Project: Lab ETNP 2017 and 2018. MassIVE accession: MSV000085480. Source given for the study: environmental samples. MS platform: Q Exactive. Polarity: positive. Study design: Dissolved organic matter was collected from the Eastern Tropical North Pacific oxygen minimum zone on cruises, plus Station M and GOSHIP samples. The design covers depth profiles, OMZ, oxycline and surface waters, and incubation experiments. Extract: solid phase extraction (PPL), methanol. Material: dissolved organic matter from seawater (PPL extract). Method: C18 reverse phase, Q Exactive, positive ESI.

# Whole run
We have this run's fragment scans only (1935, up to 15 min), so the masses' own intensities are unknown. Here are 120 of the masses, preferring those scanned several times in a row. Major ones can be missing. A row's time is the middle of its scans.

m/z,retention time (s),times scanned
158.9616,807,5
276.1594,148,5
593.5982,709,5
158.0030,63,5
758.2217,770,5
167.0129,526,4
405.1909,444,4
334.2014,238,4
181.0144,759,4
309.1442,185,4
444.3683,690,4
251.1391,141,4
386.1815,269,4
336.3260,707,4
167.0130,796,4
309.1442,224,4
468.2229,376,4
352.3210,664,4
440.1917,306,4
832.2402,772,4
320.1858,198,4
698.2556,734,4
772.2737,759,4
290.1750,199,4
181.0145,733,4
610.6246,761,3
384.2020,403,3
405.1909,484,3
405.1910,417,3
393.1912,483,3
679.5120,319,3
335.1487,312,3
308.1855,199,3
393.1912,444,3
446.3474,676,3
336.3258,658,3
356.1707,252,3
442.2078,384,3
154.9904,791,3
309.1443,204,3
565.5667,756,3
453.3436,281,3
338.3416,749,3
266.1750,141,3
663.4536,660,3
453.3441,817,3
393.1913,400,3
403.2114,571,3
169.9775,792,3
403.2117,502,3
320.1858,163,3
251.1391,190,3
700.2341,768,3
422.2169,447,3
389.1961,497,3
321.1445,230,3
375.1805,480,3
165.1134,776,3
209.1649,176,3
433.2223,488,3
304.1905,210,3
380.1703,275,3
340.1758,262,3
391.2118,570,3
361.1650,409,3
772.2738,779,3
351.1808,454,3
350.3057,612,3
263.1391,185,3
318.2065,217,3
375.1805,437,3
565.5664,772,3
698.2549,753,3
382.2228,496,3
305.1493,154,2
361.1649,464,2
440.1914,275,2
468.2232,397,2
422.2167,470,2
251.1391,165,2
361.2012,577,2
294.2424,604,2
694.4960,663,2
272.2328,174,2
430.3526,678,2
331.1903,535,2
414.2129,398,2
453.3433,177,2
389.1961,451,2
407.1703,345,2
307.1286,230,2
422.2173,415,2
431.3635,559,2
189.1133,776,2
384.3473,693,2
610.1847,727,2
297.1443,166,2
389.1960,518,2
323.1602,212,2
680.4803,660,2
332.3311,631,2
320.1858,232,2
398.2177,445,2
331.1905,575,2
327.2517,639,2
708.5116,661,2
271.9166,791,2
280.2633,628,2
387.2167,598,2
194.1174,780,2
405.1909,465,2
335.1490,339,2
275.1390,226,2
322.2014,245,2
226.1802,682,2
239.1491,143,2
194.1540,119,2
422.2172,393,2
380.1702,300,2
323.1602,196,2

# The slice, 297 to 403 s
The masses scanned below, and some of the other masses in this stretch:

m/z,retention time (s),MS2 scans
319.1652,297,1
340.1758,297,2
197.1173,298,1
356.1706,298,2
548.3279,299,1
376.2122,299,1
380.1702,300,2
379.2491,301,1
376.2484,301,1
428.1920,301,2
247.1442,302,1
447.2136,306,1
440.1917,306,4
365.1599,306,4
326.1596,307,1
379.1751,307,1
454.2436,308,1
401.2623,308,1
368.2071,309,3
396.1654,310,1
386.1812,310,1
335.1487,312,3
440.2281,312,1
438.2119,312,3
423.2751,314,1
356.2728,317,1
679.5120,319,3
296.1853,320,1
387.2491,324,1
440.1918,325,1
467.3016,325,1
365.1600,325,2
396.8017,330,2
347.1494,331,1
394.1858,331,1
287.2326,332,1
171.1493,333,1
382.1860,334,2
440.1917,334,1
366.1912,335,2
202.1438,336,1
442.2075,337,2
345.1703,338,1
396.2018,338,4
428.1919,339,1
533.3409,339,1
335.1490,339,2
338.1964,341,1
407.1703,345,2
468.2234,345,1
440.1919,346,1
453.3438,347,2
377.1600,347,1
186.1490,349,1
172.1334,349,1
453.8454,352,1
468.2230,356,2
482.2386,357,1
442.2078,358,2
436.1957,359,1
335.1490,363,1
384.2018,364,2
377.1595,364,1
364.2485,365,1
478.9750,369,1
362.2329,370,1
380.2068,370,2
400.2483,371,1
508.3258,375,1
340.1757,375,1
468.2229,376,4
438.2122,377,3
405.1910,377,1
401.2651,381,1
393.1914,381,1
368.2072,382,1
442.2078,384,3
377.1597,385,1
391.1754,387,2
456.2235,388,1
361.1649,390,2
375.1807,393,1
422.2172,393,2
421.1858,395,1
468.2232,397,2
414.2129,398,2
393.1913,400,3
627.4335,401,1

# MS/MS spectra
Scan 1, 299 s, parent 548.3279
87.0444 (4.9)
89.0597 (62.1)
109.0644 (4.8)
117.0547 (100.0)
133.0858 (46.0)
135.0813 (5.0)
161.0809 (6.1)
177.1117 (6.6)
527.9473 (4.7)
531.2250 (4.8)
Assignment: [M+NH4]+ of C23H46O13, probably COC(=O)COCCOCCOCCOCCOCCOCCOCCOCCOCCOCCO. Confidence 0.72. Likely class: Carboxylic acids and derivatives.
Peak assignments: 177.1117 = C8H17O4+ (piece *CCOCCOCCOCCO) | 161.0809 = C7H13O4+ | 135.0813 = C9H11O+ | 133.0858 = C6H13O3+ (piece *CCOCCOCCO) | 117.0547 = C5H9O3+ | 109.0644 = C7H9O+ | 89.0597 = C4H9O2+ (piece *CCOCCO) | 87.0444 = C4H7O2+
Structure candidates for C23H46O13 [M+NH4]+, most likely first: COC(=O)COCCOCCOCCOCCOCCOCCOCCOCCOCCOCCO, p=0.72 | O=C(O)CCOCCOCCOCCOCCOCCOCCOCCOCCOCCOCCO, p=0.04 | other, p=0.24

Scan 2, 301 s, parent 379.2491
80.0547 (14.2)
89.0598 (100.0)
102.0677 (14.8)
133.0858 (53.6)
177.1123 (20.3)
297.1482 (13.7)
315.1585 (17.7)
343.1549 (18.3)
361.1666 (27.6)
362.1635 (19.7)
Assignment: Best ion formula, uncertain: C22H35O5+. Confidence 0.76.

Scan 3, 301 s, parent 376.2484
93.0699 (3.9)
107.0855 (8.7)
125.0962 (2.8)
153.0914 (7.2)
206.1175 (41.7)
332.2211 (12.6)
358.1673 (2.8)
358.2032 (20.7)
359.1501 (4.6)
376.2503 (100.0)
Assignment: Best ion formula, uncertain: C22H34NO4+. Confidence 0.69.
Peak assignments: 376.2503 = precursor | 332.2211 = C20H30NO3+ | 206.1175 = C12H16NO2+ | 153.0914 = C9H13O2+ | 125.0962 = C8H13O+ | 107.0855 = C8H11+ | 93.0699 = C7H9+

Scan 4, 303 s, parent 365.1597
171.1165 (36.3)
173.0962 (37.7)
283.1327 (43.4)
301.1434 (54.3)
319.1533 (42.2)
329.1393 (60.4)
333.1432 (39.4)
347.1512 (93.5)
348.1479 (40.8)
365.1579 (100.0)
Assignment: Ion C19H25O7+, likely [M+H]+ of C19H24O7; structure open. Confidence 0.83.
Peak assignments: 365.1579 = precursor | 329.1393 = C19H21O5+ | 319.1533 = C18H23O5+ | 301.1434 = C18H21O4+ | 283.1327 = C18H19O3+ | 173.0962 = C12H13O+ | 171.1165 = C13H15+

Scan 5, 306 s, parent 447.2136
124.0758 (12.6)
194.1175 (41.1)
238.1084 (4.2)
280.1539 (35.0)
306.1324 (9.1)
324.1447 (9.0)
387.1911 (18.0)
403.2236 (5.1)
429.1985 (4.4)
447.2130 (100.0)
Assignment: Best ion formula, uncertain: C23H31N2O7+. Confidence 0.57.
Peak assignments: 447.2130 = precursor | 403.2236 = C22H31N2O5+ | 387.1911 = C21H27N2O5+ | 324.1447 = C16H22NO6+ | 306.1324 = C16H20NO5+ | 280.1539 = C15H22NO4+ | 238.1084 = C12H16NO4+ | 194.1175 = C11H16NO2+ | 124.0758 = C7H10NO+

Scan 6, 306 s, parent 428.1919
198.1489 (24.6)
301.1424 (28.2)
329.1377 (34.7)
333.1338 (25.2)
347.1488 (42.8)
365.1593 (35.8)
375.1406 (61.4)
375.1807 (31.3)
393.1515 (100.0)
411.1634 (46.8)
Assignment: Composition C20H30NO9+; not identified further. Confidence 1.00.
Peak assignments: 411.1634 = C20H27O9+ | 365.1593 = C19H25O7+ | 347.1488 = C19H23O6+ | 333.1338 = C18H21O6+ | 329.1377 = C19H21O5+ | 301.1424 = C18H21O4+ | 198.1489 = C11H20NO2+

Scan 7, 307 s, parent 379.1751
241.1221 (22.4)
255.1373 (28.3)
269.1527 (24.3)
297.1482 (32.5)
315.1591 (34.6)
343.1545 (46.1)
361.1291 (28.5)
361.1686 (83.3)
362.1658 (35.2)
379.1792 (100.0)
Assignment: Mass differences fit 2 H2O to 343.1545, CH2O2 + H2O to 315.1591.

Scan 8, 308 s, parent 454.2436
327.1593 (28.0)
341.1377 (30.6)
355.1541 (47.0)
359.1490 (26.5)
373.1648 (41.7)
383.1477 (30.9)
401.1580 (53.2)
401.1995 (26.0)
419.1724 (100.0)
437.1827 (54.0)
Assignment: Ion C23H36NO8+, likely [M+NH4]+ of C23H32O8; structure open.

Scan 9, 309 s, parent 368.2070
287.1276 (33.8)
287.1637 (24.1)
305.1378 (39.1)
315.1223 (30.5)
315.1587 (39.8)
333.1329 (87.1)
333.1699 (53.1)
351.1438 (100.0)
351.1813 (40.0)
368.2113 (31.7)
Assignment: Ion C19H30NO6+, likely [M+NH4]+ of C19H26O6; structure open. Confidence 0.95.
Peak assignments: 351.1813 = C19H27O6+ | 333.1699 = C19H25O5+ | 315.1587 = C19H23O4+ | 305.1378 = C17H21O5+ | 287.1637 = C18H23O3+ | 287.1276 = C17H19O4+

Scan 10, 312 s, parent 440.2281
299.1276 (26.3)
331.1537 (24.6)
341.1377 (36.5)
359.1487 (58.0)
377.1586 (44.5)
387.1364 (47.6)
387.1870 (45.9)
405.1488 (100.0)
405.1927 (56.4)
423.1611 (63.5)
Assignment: Composition C22H34NO8+; not identified further. Confidence 0.99.
Peak assignments: 387.1870 = C18H29NO8+• | 377.1586 = C20H25O7+ | 359.1487 = C20H23O6+ | 341.1377 = C20H21O5+ | 331.1537 = C19H23O5+

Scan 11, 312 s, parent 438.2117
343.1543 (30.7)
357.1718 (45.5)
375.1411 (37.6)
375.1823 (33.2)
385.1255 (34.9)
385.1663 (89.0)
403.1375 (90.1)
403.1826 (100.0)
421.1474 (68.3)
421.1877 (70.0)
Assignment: Ion C22H32NO8+, likely [M+NH4]+ of C22H28O8; structure open.

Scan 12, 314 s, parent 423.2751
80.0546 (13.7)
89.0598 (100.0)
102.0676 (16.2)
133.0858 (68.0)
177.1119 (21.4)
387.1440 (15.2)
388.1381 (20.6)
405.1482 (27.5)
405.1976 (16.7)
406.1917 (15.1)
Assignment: Low-mass fragments fit 133.0858 C6H13O3+, 89.0598 C4H9O2+. Candidate ion formulas, none certain: C24H39O6+, score 0.16.

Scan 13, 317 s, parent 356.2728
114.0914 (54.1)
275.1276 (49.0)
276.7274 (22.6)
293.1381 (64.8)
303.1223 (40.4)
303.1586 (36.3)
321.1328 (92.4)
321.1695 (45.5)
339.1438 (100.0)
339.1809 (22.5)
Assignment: Low-mass fragments fit 114.0914 C6H12NO+.

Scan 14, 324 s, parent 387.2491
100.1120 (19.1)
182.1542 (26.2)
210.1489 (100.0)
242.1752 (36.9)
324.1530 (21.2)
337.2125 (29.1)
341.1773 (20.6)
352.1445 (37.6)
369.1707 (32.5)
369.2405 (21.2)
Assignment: Ion C19H35N2O6+, likely [M+H]+ of C19H34N2O6; structure open. Confidence 0.93.
Peak assignments: 337.2125 = C18H29N2O4+ | 242.1752 = C13H24NO3+ | 210.1489 = C12H20NO2+ | 182.1542 = C11H20NO+ | 100.1120 = C6H14N+

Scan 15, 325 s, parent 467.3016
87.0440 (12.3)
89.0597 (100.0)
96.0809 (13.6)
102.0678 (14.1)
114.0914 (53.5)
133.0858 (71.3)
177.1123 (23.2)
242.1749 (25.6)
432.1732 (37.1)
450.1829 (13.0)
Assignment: Low-mass fragments fit 133.0858 C6H13O3+, 114.0914 C6H12NO+, 96.0809 C6H10N+, 89.0597 C4H9O2+, 87.0440 C4H7O2+.

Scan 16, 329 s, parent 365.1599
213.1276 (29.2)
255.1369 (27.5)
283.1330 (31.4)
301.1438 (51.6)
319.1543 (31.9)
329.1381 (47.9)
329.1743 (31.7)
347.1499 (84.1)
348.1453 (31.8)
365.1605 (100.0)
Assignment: Composition C19H25O7+; not identified further. Confidence 1.00.
Peak assignments: 365.1605 = precursor | 347.1499 = C19H23O6+ | 329.1381 = C19H21O5+ | 319.1543 = C18H23O5+ | 301.1438 = C18H21O4+ | 283.1330 = C18H19O3+ | 255.1369 = C17H19O2+ | 213.1276 = C15H17O+

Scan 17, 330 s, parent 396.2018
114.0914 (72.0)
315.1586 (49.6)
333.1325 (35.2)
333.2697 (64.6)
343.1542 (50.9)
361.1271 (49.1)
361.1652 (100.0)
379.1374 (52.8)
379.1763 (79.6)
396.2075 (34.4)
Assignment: Composition C20H30NO7+; not identified further. Confidence 0.97.
Peak assignments: 379.1763 = C20H27O7+ | 361.1652 = C20H25O6+ | 343.1542 = C20H23O5+ | 333.1325 = C18H21O6+ | 315.1586 = C19H23O4+

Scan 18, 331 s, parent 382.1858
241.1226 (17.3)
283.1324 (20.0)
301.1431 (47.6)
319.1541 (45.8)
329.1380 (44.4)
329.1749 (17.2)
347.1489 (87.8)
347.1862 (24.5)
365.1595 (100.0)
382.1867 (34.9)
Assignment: Composition C19H28NO7+; not identified further. Confidence 1.00.
Peak assignments: 382.1867 = precursor | 365.1595 = C19H25O7+ | 347.1489 = C19H23O6+ | 329.1380 = C19H21O5+ | 319.1541 = C18H23O5+ | 301.1431 = C18H21O4+ | 283.1324 = C18H19O3+ | 241.1226 = C16H17O2+

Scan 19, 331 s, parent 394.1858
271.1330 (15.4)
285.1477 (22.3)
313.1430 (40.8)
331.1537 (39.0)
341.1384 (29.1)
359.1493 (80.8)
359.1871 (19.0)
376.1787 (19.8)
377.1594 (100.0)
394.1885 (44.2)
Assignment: Ion C20H28NO7+, likely [M+NH4]+ of C20H24O7; structure open. Confidence 0.98.
Peak assignments: 394.1885 = precursor | 377.1594 = C20H25O7+ | 359.1493 = C20H23O6+ | 341.1384 = C20H21O5+ | 331.1537 = C19H23O5+ | 313.1430 = C19H21O4+ | 285.1477 = C18H21O3+ | 271.1330 = C17H19O3+

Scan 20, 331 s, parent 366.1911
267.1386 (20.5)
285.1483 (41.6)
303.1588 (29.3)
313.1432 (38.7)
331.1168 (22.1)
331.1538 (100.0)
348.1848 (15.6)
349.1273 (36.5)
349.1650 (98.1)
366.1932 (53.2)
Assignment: Ion C19H28NO6+, likely [M+NH4]+ of C19H24O6; structure open. Confidence 0.98.
Peak assignments: 366.1932 = precursor | 349.1650 = C19H25O6+ | 331.1538 = C19H23O5+ | 313.1432 = C19H21O4+ | 303.1588 = C18H23O4+ | 285.1483 = C18H21O3+ | 267.1386 = C18H19O2+

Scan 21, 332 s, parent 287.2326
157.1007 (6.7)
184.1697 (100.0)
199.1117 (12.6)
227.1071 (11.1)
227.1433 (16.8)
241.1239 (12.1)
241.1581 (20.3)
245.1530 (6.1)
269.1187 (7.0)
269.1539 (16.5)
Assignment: Candidate ion formulas, none certain: C15H31N2O3+, score 0.17.

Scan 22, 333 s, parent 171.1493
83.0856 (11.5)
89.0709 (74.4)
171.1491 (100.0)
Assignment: Ion C9H19N2O+, likely [M+H]+ of C9H18N2O; structure open. Confidence 0.93.
Peak assignments: 171.1491 = precursor | 89.0709 = C3H9N2O+ | 83.0856 = C6H11+
Structure candidates for C9H18N2O [M+H]+, most likely first: 2-amino-N-cyclohexylpropanamide, CC(N)C(=O)NC1CCCCC1, p=0.08 | 2-(methylamino)-N-(1-methylcyclopentyl)acetamide, CNCC(=O)NC1(C)CCCC1, p=0.04 | 1-Cyclohexyl-3-ethylurea, CCNC(=O)NC1CCCCC1, p=0.04 | other, p=0.84

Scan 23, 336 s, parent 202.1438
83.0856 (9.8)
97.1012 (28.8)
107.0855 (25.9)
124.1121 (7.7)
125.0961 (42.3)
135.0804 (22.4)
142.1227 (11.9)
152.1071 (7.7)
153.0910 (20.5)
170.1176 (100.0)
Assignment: Ion C10H20NO3+, likely [M+H]+ of C10H19NO3; structure open. Confidence 0.99. Likely class: Fatty Acyls.
Peak assignments: 170.1176 = C9H16NO2+ | 153.0910 = C9H13O2+ | 152.1071 = C9H14NO+ | 142.1227 = C8H16NO+ | 135.0804 = C9H11O+ | 125.0961 = C8H13O+ | 124.1121 = C8H14N+ | 107.0855 = C8H11+ | 97.1012 = C7H13+ | 83.0856 = C6H11+
Structure candidates for C10H19NO3 [M+H]+, most likely first: methyl 9-amino-9-oxononanoate, COC(=O)CCCCCCCC(N)=O, p=0.42 | 10-amino-10-oxodecanoic acid, NC(=O)CCCCCCCCC(=O)O, p=0.03 | 8-amino-3,6-dimethyl-8-oxooctanoic acid, CC(CCC(C)CC(=O)O)CC(N)=O, p=0.03 | other, p=0.52

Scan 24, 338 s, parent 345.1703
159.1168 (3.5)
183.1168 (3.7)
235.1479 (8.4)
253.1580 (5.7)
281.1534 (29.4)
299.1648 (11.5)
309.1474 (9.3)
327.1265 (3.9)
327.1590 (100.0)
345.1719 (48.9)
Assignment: Composition C20H25O5+; not identified further. Confidence 1.00.
Peak assignments: 345.1719 = precursor | 327.1590 = C20H23O4+ | 309.1474 = C20H21O3+ | 299.1648 = C19H23O3+ | 281.1534 = C19H21O2+ | 253.1580 = C18H21O+ | 235.1479 = C18H19+

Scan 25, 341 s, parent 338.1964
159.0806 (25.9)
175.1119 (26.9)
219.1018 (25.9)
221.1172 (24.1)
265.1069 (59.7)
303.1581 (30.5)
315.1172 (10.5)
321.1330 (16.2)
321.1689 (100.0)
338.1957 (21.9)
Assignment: Composition C18H28NO5+; not identified further. Confidence 1.00.
Peak assignments: 338.1957 = precursor | 321.1689 = C18H25O5+ | 303.1581 = C18H23O4+ | 265.1069 = C14H17O5+ | 221.1172 = C13H17O3+ | 219.1018 = C13H15O3+ | 175.1119 = C12H15O+ | 159.0806 = C11H11O+

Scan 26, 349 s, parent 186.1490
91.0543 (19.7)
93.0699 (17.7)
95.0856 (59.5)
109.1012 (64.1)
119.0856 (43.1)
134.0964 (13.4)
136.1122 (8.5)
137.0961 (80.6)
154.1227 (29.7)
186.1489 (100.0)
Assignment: Composition C10H20NO2+; not identified further. Confidence 1.00.
Peak assignments: 186.1489 = precursor | 154.1227 = C9H16NO+ | 137.0961 = C9H13O+ | 136.1122 = C9H14N+ | 134.0964 = C9H12N+ | 119.0856 = C9H11+ | 109.1012 = C8H13+ | 95.0856 = C7H11+ | 93.0699 = C7H9+ | 91.0543 = C7H7+

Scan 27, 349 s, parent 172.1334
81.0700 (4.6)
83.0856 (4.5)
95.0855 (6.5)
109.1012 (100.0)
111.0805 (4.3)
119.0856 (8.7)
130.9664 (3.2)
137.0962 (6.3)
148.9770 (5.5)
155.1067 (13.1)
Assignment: Ion C9H18NO2+, likely [M+NH4]+ of C9H14O2; structure open. Confidence 0.83.
Peak assignments: 155.1067 = C9H15O2+ | 137.0962 = C9H13O+ | 119.0856 = C9H11+ | 111.0805 = C7H11O+ | 109.1012 = C8H13+ | 95.0855 = C7H11+ | 83.0856 = C6H11+ | 81.0700 = C6H9+

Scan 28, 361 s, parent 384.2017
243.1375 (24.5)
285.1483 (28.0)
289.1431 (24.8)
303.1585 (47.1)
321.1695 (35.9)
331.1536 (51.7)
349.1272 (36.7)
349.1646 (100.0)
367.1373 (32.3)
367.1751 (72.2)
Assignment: Ion C19H30NO7+, likely [M+NH4]+ of C19H26O7; structure open. Confidence 0.99.
Peak assignments: 367.1751 = C19H27O7+ | 349.1646 = C19H25O6+ | 331.1536 = C19H23O5+ | 321.1695 = C18H25O5+ | 303.1585 = C18H23O4+ | 289.1431 = C17H21O4+ | 285.1483 = C18H21O3+ | 243.1375 = C16H19O2+

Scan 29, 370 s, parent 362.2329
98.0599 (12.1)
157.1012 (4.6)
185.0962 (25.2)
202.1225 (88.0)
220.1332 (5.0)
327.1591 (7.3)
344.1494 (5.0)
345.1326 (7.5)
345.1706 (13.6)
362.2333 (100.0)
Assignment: Composition C21H32NO4+; not identified further. Confidence 0.99.
Peak assignments: 362.2333 = precursor | 220.1332 = C13H18NO2+ | 202.1225 = C13H16NO+ | 185.0962 = C13H13O+ | 157.1012 = C12H13+ | 98.0599 = C5H8NO+

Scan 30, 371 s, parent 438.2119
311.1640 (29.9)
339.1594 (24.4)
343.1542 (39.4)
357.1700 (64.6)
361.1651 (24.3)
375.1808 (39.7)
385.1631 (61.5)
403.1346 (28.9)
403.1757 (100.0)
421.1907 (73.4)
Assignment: Ion C22H32NO8+, likely [M+NH4]+ of C22H28O8; structure open. Confidence 0.95.
Peak assignments: 403.1757 = C22H27O7+ | 385.1631 = C22H25O6+ | 375.1808 = C21H27O6+ | 361.1651 = C20H25O6+ | 357.1700 = C21H25O5+ | 343.1542 = C20H23O5+ | 339.1594 = C21H23O4+ | 311.1640 = C20H23O3+

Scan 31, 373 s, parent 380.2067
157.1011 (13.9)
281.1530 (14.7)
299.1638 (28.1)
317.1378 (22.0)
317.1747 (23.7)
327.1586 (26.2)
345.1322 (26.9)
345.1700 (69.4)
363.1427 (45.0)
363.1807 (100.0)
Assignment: Ion C20H30NO6+, likely [M+NH4]+ of C20H26O6; structure open. Confidence 0.96.
Peak assignments: 363.1807 = C20H27O6+ | 345.1700 = C20H25O5+ | 327.1586 = C20H23O4+ | 317.1747 = C19H25O4+ | 317.1378 = C18H21O5+ | 299.1638 = C19H23O3+ | 281.1530 = C19H21O2+ | 157.1011 = C12H13+

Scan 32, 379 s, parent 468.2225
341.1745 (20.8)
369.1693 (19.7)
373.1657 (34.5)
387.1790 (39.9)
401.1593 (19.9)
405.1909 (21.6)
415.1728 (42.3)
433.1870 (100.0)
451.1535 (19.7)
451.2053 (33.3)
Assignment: Ion C23H34NO9+, likely [M+NH4]+ of C23H30O9; structure open. Confidence 0.92.
Peak assignments: 433.1870 = C23H29O8+ | 405.1909 = C22H29O7+ | 401.1593 = C22H25O7+ | 387.1790 = C22H27O6+ | 373.1657 = C21H25O6+ | 369.1693 = C22H25O5+ | 341.1745 = C21H25O4+

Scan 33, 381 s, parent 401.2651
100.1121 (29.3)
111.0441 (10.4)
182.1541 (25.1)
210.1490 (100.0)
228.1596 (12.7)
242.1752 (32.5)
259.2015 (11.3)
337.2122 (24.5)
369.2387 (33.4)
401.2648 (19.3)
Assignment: Ion C20H37N2O6+, likely [M+H]+ of C20H36N2O6; structure open. Confidence 1.00.
Peak assignments: 401.2648 = precursor | 369.2387 = C19H33N2O5+ | 337.2122 = C18H29N2O4+ | 259.2015 = C13H27N2O3+ | 242.1752 = C13H24NO3+ | 228.1596 = C12H22NO3+ | 210.1490 = C12H20NO2+ | 182.1541 = C11H20NO+ | 111.0441 = C6H7O2+ | 100.1121 = C6H14N+
Structure candidates for C20H36N2O6 [M+H]+, most likely first: COC(=O)CCCCC(=O)NCCCCCCNC(=O)CCCCC(=O)OC, p=0.24 | O=C(O)CCCCCC(=O)NCCCCCCNC(=O)CCCCCC(=O)O, p=0.03 | other, p=0.73

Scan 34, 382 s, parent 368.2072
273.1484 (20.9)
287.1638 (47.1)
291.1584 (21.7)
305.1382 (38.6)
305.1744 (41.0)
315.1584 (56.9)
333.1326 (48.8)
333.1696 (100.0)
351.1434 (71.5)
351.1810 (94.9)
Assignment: Ion C19H30NO6+, likely [M+NH4]+ of C19H26O6; structure open. Confidence 0.98.
Peak assignments: 351.1810 = C19H27O6+ | 333.1696 = C19H25O5+ | 315.1584 = C19H23O4+ | 305.1744 = C18H25O4+ | 305.1382 = C17H21O5+ | 291.1584 = C17H23O4+ | 287.1638 = C18H23O3+ | 273.1484 = C17H21O3+

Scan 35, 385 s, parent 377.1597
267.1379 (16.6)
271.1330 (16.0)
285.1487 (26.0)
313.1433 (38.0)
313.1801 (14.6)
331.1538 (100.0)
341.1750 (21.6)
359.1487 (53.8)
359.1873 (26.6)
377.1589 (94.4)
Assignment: Composition C20H25O7+; not identified further. Confidence 1.00.
Peak assignments: 377.1589 = precursor | 359.1487 = C20H23O6+ | 331.1538 = C19H23O5+ | 313.1433 = C19H21O4+ | 285.1487 = C18H21O3+ | 271.1330 = C17H19O3+ | 267.1379 = C18H19O2+

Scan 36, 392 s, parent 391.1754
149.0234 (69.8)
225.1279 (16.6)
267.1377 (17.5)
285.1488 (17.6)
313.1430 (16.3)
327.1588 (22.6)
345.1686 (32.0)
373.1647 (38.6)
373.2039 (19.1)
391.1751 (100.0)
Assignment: Composition C21H27O7+; not identified further. Confidence 1.00.
Peak assignments: 391.1751 = precursor | 373.1647 = C21H25O6+ | 345.1686 = C20H25O5+ | 327.1588 = C20H23O4+ | 313.1430 = C19H21O4+ | 285.1488 = C18H21O3+ | 267.1377 = C18H19O2+ | 225.1279 = C16H17O+ | 149.0234 = C8H5O3+

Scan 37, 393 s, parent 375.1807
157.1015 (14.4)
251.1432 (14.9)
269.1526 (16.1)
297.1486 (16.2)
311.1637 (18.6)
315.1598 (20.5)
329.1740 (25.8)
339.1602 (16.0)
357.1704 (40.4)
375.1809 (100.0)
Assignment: Composition C21H27O6+; not identified further. Confidence 1.00.
Peak assignments: 375.1809 = precursor | 357.1704 = C21H25O5+ | 339.1602 = C21H23O4+ | 329.1740 = C20H25O4+ | 315.1598 = C19H23O4+ | 311.1637 = C20H23O3+ | 297.1486 = C19H21O3+ | 269.1526 = C18H21O2+ | 251.1432 = C18H19O+ | 157.1015 = C12H13+

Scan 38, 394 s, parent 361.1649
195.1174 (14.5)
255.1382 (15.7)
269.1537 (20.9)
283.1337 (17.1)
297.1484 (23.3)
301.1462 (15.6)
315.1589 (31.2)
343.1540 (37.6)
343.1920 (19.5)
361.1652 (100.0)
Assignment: Composition C20H25O6+; not identified further. Confidence 1.00.
Peak assignments: 361.1652 = precursor | 343.1540 = C20H23O5+ | 315.1589 = C19H23O4+ | 297.1484 = C19H21O3+ | 283.1337 = C18H19O3+ | 269.1537 = C18H21O2+ | 255.1382 = C17H19O2+ | 195.1174 = C15H15+

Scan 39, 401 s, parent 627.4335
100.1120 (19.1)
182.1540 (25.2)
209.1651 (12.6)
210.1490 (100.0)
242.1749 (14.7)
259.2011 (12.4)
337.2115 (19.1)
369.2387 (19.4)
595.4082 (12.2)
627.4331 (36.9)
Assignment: Ion C32H59N4O8+, likely [M+H]+ of C32H58N4O8; structure open. Confidence 0.99.
Peak assignments: 627.4331 = precursor | 595.4082 = C31H55N4O7+ | 369.2387 = C19H33N2O5+ | 337.2115 = C18H29N2O4+ | 259.2011 = C13H27N2O3+ | 242.1749 = C13H24NO3+ | 210.1490 = C12H20NO2+ | 209.1651 = C12H21N2O+ | 182.1540 = C11H20NO+ | 100.1120 = C6H14N+

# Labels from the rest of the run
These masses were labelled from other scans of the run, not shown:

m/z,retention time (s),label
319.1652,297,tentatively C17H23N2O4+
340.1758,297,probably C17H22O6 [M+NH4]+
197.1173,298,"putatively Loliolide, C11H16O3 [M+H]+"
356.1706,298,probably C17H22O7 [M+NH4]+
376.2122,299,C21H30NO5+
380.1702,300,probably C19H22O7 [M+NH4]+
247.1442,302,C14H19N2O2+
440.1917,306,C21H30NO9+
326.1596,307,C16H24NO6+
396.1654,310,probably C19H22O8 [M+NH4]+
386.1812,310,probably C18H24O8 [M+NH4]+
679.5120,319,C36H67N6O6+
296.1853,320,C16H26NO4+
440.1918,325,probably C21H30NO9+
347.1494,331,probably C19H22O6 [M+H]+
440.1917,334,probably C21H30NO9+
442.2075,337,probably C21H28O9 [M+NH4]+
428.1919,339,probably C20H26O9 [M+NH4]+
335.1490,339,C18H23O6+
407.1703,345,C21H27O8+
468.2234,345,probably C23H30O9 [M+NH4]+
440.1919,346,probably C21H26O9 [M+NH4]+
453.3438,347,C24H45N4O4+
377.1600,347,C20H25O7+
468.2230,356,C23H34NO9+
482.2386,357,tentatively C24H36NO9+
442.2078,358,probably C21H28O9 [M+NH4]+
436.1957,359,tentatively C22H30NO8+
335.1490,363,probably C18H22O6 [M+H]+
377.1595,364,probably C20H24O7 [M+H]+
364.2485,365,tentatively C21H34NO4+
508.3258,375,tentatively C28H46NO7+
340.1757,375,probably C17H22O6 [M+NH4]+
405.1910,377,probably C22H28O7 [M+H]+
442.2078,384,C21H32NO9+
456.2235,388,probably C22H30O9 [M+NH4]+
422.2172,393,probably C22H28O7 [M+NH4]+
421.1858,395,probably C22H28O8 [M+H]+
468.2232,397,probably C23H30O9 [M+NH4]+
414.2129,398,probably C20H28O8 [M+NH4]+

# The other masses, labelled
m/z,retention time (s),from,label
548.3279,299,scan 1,"likely COC(=O)COCCOCCOCCOCCOCCOCCOCCOCCOCCOCCO, C23H46O13 [M+NH4]+, usually a lab contaminant"
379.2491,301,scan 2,tentatively C22H35O5+
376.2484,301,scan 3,tentatively C22H34NO4+
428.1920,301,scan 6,C20H30NO9+
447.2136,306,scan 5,tentatively C23H31N2O7+
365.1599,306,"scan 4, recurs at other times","probably C19H24O7 [M+H]+ (perhaps background, or a peak's tail)"
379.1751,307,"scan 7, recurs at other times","not assigned (perhaps background, or a peak's tail)"
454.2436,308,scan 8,probably C23H32O8 [M+NH4]+
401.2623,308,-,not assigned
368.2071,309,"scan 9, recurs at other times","probably C19H26O6 [M+NH4]+ (perhaps background, or a peak's tail)"
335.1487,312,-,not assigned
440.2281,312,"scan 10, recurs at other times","C22H34NO8+ (perhaps background, or a peak's tail)"
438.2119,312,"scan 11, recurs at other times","probably C22H28O8 [M+NH4]+ (perhaps background, or a peak's tail)"
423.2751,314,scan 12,not assigned
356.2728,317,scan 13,not assigned
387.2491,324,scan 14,probably C19H34N2O6 [M+H]+
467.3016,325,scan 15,not assigned
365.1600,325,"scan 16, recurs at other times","C19H25O7+ (perhaps background, or a peak's tail)"
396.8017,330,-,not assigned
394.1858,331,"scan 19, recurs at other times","probably C20H24O7 [M+NH4]+ (perhaps background, or a peak's tail)"
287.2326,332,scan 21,not assigned
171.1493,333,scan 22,probably C9H18N2O [M+H]+
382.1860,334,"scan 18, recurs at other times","C19H28NO7+ (perhaps background, or a peak's tail)"
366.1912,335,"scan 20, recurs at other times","probably C19H24O6 [M+NH4]+ (perhaps background, or a peak's tail)"
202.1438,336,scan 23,probably C10H19NO3 [M+H]+
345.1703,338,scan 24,C20H25O5+
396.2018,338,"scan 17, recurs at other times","C20H30NO7+ (perhaps background, or a peak's tail)"
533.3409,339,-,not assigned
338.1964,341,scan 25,C18H28NO5+
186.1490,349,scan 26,C10H20NO2+
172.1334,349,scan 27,probably C9H14O2 [M+NH4]+
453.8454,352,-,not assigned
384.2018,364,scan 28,probably C19H26O7 [M+NH4]+
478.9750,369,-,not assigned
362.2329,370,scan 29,C21H32NO4+
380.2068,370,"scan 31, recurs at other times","probably C20H26O6 [M+NH4]+ (perhaps background, or a peak's tail)"
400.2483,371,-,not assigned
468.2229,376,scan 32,probably C23H30O9 [M+NH4]+
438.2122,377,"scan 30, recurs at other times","probably C22H28O8 [M+NH4]+ (perhaps background, or a peak's tail)"
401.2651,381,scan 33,probably C20H36N2O6 [M+H]+
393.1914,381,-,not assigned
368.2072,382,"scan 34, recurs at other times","probably C19H26O6 [M+NH4]+ (perhaps background, or a peak's tail)"
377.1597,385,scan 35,C20H25O7+
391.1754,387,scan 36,C21H27O7+
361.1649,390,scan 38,C20H25O6+
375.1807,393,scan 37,C21H27O6+
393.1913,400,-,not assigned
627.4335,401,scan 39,probably C32H58N4O8 [M+H]+